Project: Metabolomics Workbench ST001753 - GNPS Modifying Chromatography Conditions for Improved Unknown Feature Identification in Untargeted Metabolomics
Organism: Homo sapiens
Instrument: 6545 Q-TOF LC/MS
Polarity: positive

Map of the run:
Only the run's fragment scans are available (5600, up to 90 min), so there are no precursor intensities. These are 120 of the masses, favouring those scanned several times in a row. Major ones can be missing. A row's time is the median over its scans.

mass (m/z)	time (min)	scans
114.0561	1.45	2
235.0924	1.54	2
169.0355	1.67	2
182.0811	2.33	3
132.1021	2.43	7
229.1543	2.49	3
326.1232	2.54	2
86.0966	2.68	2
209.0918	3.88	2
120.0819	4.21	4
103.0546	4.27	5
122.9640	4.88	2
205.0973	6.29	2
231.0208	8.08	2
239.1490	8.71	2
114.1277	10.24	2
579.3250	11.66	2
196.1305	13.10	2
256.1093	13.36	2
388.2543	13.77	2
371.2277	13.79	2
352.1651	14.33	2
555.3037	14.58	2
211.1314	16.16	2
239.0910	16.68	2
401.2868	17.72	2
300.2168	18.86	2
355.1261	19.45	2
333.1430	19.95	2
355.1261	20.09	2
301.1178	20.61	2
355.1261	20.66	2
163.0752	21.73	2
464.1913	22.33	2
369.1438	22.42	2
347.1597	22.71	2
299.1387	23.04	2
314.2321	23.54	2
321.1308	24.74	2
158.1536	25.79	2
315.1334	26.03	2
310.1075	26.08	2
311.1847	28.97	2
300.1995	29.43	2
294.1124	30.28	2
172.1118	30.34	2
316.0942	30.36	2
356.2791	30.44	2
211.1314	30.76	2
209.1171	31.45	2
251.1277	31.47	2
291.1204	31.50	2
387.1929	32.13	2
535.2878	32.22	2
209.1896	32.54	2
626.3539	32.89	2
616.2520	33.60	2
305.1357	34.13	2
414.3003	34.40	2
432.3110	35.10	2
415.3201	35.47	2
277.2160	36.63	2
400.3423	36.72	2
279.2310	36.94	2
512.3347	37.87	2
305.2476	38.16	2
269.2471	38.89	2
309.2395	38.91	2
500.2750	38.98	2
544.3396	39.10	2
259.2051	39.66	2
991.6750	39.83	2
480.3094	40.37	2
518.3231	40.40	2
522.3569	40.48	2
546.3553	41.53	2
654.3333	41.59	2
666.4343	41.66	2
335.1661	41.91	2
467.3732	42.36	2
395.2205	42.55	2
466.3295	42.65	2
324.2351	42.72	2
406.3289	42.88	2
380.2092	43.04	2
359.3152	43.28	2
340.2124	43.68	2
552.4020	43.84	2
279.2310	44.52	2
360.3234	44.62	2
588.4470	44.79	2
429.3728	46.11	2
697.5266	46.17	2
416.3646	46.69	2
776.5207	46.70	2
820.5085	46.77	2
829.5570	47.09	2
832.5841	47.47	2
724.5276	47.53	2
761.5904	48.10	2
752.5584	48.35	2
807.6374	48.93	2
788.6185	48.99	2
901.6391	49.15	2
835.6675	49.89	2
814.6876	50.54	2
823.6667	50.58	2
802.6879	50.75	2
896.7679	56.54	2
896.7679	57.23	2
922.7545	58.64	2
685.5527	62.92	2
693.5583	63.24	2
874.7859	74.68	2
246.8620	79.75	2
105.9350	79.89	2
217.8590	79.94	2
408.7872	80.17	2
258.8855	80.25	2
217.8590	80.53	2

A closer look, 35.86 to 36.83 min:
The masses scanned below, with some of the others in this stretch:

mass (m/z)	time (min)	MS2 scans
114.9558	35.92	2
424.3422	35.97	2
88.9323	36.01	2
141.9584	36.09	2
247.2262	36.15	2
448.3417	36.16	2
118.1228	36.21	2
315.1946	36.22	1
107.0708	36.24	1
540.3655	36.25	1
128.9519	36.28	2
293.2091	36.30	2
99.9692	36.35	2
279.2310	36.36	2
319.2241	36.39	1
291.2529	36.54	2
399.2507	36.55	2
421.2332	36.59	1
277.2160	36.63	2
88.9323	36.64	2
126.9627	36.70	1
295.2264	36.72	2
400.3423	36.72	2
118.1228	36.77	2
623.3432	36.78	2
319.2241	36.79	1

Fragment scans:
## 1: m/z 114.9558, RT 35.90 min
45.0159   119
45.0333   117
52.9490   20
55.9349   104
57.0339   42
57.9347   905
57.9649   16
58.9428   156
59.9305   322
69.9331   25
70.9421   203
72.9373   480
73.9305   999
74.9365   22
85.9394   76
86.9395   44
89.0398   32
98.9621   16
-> Likely inorganic or metal-containing ion.

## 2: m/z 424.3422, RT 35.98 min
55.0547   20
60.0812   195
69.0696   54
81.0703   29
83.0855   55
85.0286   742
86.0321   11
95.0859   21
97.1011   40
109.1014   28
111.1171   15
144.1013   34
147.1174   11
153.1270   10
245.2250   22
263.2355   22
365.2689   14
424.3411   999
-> Ion formula C25H46NO4+; adduct and structure open. Class: Fatty Acyls.
Peak formulas, by exact mass:
  424.3411: precursor
  144.1013: C7H14NO2+
  97.1011: C7H13+
  85.0286: C4H5O2+
  83.0855: C6H11+
  69.0696: C5H9+
  60.0812: C3H10N+

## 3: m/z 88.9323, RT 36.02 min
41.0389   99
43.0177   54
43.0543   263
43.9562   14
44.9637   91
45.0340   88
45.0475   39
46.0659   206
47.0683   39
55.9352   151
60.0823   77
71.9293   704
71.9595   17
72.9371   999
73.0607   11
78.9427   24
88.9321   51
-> Likely inorganic or metal-containing ion.

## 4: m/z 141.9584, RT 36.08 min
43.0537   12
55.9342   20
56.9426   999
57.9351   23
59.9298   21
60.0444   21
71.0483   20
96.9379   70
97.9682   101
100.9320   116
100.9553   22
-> Likely inorganic or metal-containing ion.

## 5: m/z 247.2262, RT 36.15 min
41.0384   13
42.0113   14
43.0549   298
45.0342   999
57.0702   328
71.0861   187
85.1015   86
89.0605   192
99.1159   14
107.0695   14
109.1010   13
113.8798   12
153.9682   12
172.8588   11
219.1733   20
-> [M+H]+ of C14H30O3; probably 2-(2-decoxyethoxy)ethanol, CCCCCCCCCCOCCOCCO or a near isomer. Class: Organooxygen compounds.
Peak formulas, by exact mass:
  85.1015: C6H13+
  71.0861: C5H11+
  57.0702: C4H9+
  45.0342: C2H5O+
  43.0549: C3H7+

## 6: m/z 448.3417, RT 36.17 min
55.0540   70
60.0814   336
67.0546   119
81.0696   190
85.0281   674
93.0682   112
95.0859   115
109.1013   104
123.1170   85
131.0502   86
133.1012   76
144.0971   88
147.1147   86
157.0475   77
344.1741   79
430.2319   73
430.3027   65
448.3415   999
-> Ion formula C27H46NO4+; adduct and structure open.
Peak formulas, by exact mass:
  448.3415: precursor
  133.1012: C10H13+
  131.0502: C9H7O+
  123.1170: C9H15+
  109.1013: C8H13+
  95.0859: C7H11+
  85.0281: C4H5O2+
  81.0696: C6H9+
  67.0546: C5H7+
  60.0814: C3H10N+
  55.0540: C4H7+

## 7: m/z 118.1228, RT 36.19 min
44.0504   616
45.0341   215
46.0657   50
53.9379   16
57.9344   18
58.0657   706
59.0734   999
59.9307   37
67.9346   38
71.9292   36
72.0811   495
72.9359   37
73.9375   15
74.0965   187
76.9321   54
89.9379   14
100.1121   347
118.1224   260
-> [M+H]+ of C6H15NO, probably N,N-Diethylethanolamine, CCN(CC)CCO. Class: Organonitrogen compounds.
Possible structures for C6H15NO [M+H]+ (probability):
  N,N-Diethylethanolamine, CCN(CC)CCO 80%
  none of these 20%
Peak formulas, by exact mass:
  118.1224: precursor
  100.1121: C6H14N+
  74.0965: C4H12N+
  72.0811: C4H10N+
  58.0657: C3H8N+
  46.0657: C2H8N+
  45.0341: C2H5O+
  44.0504: C2H6N+

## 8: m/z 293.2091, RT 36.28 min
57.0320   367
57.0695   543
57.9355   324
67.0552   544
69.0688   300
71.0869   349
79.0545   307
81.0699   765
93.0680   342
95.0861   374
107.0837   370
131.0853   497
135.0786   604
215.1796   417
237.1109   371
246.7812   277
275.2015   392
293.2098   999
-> Ion formula probably C18H29O3+. A better scan would help confirm this.

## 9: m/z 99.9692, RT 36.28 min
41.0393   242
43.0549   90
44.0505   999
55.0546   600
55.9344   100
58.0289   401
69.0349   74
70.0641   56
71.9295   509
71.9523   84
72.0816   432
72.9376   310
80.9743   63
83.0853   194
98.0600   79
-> Not annotated.

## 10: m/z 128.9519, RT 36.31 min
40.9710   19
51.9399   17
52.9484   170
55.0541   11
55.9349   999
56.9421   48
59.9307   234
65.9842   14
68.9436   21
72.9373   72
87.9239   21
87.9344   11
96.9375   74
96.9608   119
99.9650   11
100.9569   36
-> Likely inorganic or metal-containing ion.

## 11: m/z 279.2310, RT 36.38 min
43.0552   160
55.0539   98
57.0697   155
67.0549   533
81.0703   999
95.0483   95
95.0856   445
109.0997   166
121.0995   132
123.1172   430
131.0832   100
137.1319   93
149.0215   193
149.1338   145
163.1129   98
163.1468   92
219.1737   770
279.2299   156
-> Ion formula C18H31O2+; adduct and structure open. Class: Fatty Acyls.
Peak formulas, by exact mass:
  279.2299: precursor
  219.1737: C15H23O+
  163.1468: C12H19+
  137.1319: C10H17+
  123.1172: C9H15+
  109.0997: C8H13+
  95.0856: C7H11+
  95.0483: C6H7O+
  81.0703: C6H9+
  67.0549: C5H7+
  57.0697: C4H9+
  55.0539: C4H7+
  43.0552: C3H7+

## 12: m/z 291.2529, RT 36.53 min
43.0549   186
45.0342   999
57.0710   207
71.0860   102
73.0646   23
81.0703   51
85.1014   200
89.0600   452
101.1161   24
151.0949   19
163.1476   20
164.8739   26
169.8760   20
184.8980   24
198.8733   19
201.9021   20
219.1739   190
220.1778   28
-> [M+H]+ of C16H34O4; probably 2-[2-(2-decoxyethoxy)ethoxy]ethanol, CCCCCCCCCCOCCOCCOCCO or a near isomer. Class: Organooxygen compounds.
Peak formulas, by exact mass:
  85.1014: C6H13+
  81.0703: C6H9+
  71.0860: C5H11+
  57.0710: C4H9+
  45.0342: C2H5O+
  43.0549: C3H7+

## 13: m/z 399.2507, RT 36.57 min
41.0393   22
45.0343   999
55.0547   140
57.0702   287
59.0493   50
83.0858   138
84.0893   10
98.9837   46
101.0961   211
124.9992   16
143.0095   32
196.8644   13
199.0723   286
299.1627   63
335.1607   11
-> [M+H]+ of C18H39O7P, probably Tri(butoxyethyl)phosphate, CCCCOCCOP(=O)(OCCOCCCC)OCCOCCCC. Class: Organic phosphoric acids and derivatives.
Possible structures for C18H39O7P [M+H]+ (probability):
  Tri(butoxyethyl)phosphate, CCCCOCCOP(=O)(OCCOCCCC)OCCOCCCC 86%
  tris[2-(2-methylpropoxy)ethyl] phosphate, CC(C)COCCOP(=O)(OCCOCC(C)C)OCCOCC(C)C 5%
  none of these 9%
Peak formulas, by exact mass:
  299.1627: C12H28O6P+
  199.0723: C6H16O5P+
  101.0961: C6H13O+
  98.9837: H4O4P+
  83.0858: C6H11+
  59.0493: C3H7O+
  57.0702: C4H9+
  55.0547: C4H7+
  45.0343: C2H5O+

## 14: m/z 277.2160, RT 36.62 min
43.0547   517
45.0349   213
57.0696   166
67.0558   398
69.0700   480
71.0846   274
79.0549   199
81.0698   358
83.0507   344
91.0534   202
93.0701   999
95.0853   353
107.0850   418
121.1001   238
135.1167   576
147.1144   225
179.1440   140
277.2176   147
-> A weak lead: FA 18:3;O, C18H30O3, [M+H-H2O]+.
Peak formulas, by exact mass:
  277.2176: precursor
  179.1440: C12H19O+
  135.1167: C10H15+
  121.1001: C9H13+
  107.0850: C8H11+
  95.0853: C7H11+
  93.0701: C7H9+
  91.0534: C7H7+
  81.0698: C6H9+
  79.0549: C6H7+
  71.0846: C5H11+
  69.0700: C5H9+
  57.0696: C4H9+
  43.0547: C3H7+

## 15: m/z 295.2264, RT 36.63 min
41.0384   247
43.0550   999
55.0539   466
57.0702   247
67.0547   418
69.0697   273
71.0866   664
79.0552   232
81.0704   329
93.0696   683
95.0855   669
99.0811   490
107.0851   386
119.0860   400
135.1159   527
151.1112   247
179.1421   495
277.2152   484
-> Ion formula C18H31O3+; adduct and structure open.
Peak formulas, by exact mass:
  277.2152: C18H29O2+
  179.1421: C12H19O+
  151.1112: C10H15O+
  135.1159: C10H15+
  119.0860: C9H11+
  107.0851: C8H11+
  99.0811: C6H11O+
  95.0855: C7H11+
  93.0696: C7H9+
  81.0704: C6H9+
  79.0552: C6H7+
  71.0866: C5H11+
  69.0697: C5H9+
  67.0547: C5H7+
  57.0702: C4H9+
  55.0539: C4H7+
  43.0550: C3H7+
  41.0384: C3H5+

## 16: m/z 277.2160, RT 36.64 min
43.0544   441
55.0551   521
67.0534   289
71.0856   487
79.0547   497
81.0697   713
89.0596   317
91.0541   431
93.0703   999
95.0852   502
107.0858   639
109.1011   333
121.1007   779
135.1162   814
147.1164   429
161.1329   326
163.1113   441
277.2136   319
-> Ion formula C18H29O2+; adduct and structure open.
Peak formulas, by exact mass:
  277.2136: precursor
  163.1113: C11H15O+
  161.1329: C12H17+
  147.1164: C11H15+
  135.1162: C10H15+
  121.1007: C9H13+
  109.1011: C8H13+
  107.0858: C8H11+
  95.0852: C7H11+
  93.0703: C7H9+
  91.0541: C7H7+
  81.0697: C6H9+
  79.0547: C6H7+
  71.0856: C5H11+
  67.0534: C5H7+
  55.0551: C4H7+
  43.0544: C3H7+

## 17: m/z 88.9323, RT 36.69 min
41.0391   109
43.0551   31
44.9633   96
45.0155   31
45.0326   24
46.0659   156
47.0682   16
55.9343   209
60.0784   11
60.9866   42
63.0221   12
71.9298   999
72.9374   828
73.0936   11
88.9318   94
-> Likely inorganic or metal-containing ion.

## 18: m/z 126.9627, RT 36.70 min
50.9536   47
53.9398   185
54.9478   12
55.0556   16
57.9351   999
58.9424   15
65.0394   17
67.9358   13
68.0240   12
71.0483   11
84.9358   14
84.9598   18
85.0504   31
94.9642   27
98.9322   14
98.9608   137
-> Likely inorganic or metal-containing ion.

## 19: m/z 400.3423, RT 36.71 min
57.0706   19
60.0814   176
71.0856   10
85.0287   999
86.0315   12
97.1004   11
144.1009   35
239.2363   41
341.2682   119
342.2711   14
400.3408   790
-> Ion formula C23H46NO4+; adduct and structure open. Class: Fatty Acyls.
Peak formulas, by exact mass:
  400.3408: precursor
  341.2682: C20H37O4+
  239.2363: C16H31O+
  85.0287: C4H5O2+
  60.0814: C3H10N+

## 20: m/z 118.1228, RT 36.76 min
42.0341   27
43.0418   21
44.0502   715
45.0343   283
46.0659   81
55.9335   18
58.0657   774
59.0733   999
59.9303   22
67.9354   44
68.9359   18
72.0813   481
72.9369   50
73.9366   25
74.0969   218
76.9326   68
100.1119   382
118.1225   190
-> [M+H]+ of C6H15NO, probably N,N-Diethylethanolamine, CCN(CC)CCO. Class: Organonitrogen compounds.
Possible structures for C6H15NO [M+H]+ (probability):
  N,N-Diethylethanolamine, CCN(CC)CCO 80%
  none of these 20%
Peak formulas, by exact mass:
  118.1225: precursor
  100.1119: C6H14N+
  74.0969: C4H12N+
  72.0813: C4H10N+
  58.0657: C3H8N+
  46.0659: C2H8N+
  45.0343: C2H5O+
  44.0502: C2H6N+

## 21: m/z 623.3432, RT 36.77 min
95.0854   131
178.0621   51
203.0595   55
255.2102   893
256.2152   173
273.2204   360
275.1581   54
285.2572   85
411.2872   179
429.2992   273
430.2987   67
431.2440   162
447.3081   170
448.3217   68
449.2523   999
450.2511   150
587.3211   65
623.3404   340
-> C33H51O11+; most likely C33H50O11 as [M+H]+. No structure assigned. Class: Steroids and steroid derivatives.
Possible structures for C33H50O11 [M+H]+ (probability):
  CC1C2C(CC3C4CCC5CC(OC6OC(C(=O)O)C(O)C(O)C6O)CCC5(C)C4CCC32C)OC12CCC(C(=O)O)CO2 (in silico) 12%
  none of these 88%
Peak formulas, by exact mass:
  623.3404: precursor
  587.3211: C33H47O9+
  449.2523: C25H37O7+
  447.3081: C27H43O5+
  431.2440: C25H35O6+
  429.2992: C27H41O4+
  411.2872: C27H39O3+
  285.2572: C21H33+
  273.2204: C19H29O+
  255.2102: C19H27+
  95.0854: C7H11+

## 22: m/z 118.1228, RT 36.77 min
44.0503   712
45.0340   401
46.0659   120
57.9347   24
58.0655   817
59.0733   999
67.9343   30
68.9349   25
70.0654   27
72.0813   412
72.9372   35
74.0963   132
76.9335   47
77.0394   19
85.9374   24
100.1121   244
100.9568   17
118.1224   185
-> [M+H]+ of C6H15NO, probably N,N-Diethylethanolamine, CCN(CC)CCO. Class: Organonitrogen compounds.
Possible structures for C6H15NO [M+H]+ (probability):
  N,N-Diethylethanolamine, CCN(CC)CCO 80%
  none of these 20%
Peak formulas, by exact mass:
  118.1224: precursor
  100.1121: C6H14N+
  74.0963: C4H12N+
  72.0813: C4H10N+
  58.0655: C3H8N+
  46.0659: C2H8N+
  45.0340: C2H5O+
  44.0503: C2H6N+

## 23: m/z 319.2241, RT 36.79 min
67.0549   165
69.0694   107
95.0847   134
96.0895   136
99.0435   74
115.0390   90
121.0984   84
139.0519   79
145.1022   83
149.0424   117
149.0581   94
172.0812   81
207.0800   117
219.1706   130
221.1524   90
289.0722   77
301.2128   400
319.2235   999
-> A weak lead: FA 18:2;O, C18H32O3, [M+Na]+.
Peak formulas, by exact mass:
  319.2235: precursor
  301.2128: C18H30NaO2+
  219.1706: C13H24NaO+
  149.0581: C7H10NaO2+
  145.1022: C11H13+
  115.0390: C5H7O3+
  99.0435: C5H7O2+
  95.0847: C7H11+
  69.0694: C5H9+
  67.0549: C5H7+

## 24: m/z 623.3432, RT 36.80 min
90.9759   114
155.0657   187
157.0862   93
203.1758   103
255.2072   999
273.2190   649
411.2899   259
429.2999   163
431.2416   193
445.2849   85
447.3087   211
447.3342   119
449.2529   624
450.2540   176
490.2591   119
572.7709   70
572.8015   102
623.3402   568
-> C33H51O11+; most likely C33H50O11 as [M+H]+. No structure assigned. Class: Steroids and steroid derivatives.
Possible structures for C33H50O11 [M+H]+ (probability):
  CC1C2C(CC3C4CCC5CC(OC6OC(C(=O)O)C(O)C(O)C6O)CCC5(C)C4CCC32C)OC12CCC(C(=O)O)CO2 (in silico) 12%
  none of these 88%
Peak formulas, by exact mass:
  623.3402: precursor
  449.2529: C25H37O7+
  447.3087: C27H43O5+
  431.2416: C25H35O6+
  429.2999: C27H41O4+
  411.2899: C27H39O3+
  273.2190: C19H29O+
  157.0862: C8H13O3+

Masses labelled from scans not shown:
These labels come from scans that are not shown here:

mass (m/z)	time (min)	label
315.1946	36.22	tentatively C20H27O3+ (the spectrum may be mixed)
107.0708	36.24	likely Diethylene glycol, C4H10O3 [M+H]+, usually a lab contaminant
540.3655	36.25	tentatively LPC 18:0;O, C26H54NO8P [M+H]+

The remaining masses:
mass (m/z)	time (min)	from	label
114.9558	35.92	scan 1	probably an inorganic or metal-containing ion
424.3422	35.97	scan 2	C25H46NO4+
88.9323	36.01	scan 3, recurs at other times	probably an inorganic or metal-containing ion (perhaps background, or a peak's tail)
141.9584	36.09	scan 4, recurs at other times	probably an inorganic or metal-containing ion (perhaps background, or a peak's tail)
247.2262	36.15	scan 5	likely 2-(2-decoxyethoxy)ethanol or an isomer, C14H30O3 [M+H]+, usually a lab contaminant
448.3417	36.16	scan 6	C27H46NO4+
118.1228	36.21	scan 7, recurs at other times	likely N,N-Diethylethanolamine, C6H15NO [M+H]+, usually a lab contaminant (perhaps background, or a peak's tail)
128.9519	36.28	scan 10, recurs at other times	probably an inorganic or metal-containing ion (perhaps background, or a peak's tail)
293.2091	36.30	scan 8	tentatively C18H29O3+
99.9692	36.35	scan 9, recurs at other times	no label (perhaps background, or a peak's tail)
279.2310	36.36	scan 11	C18H31O2+
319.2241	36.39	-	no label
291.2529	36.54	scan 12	likely 2-[2-(2-decoxyethoxy)ethoxy]ethanol or an isomer, C16H34O4 [M+H]+, usually a lab contaminant
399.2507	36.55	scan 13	likely Tri(butoxyethyl)phosphate, C18H39O7P [M+H]+, usually a lab contaminant
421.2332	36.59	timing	probably [M+Na]+ of the molecule that gives 399.2507 (likely Tri(butoxyethyl)phosphate), usually a lab contaminant
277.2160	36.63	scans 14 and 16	tentatively FA 18:3;O, C18H30O3 [M+H-H2O]+
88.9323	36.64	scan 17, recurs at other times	probably an inorganic or metal-containing ion (perhaps background, or a peak's tail)
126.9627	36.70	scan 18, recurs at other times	probably an inorganic or metal-containing ion (perhaps background, or a peak's tail)
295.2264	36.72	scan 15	C18H31O3+
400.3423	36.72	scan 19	C23H46NO4+
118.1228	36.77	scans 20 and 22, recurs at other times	likely N,N-Diethylethanolamine, C6H15NO [M+H]+, usually a lab contaminant (perhaps background, or a peak's tail)
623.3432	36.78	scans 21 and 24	probably C33H50O11 [M+H]+
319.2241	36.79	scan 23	tentatively FA 18:2;O, C18H32O3 [M+Na]+

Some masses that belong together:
- At 36.55 min, 2 masses probably come from one molecule, likely Tri(butoxyethyl)phosphate (C18H39O7P), usually a lab contaminant: 399.2507 [M+H]+ and 421.2332 [M+Na]+.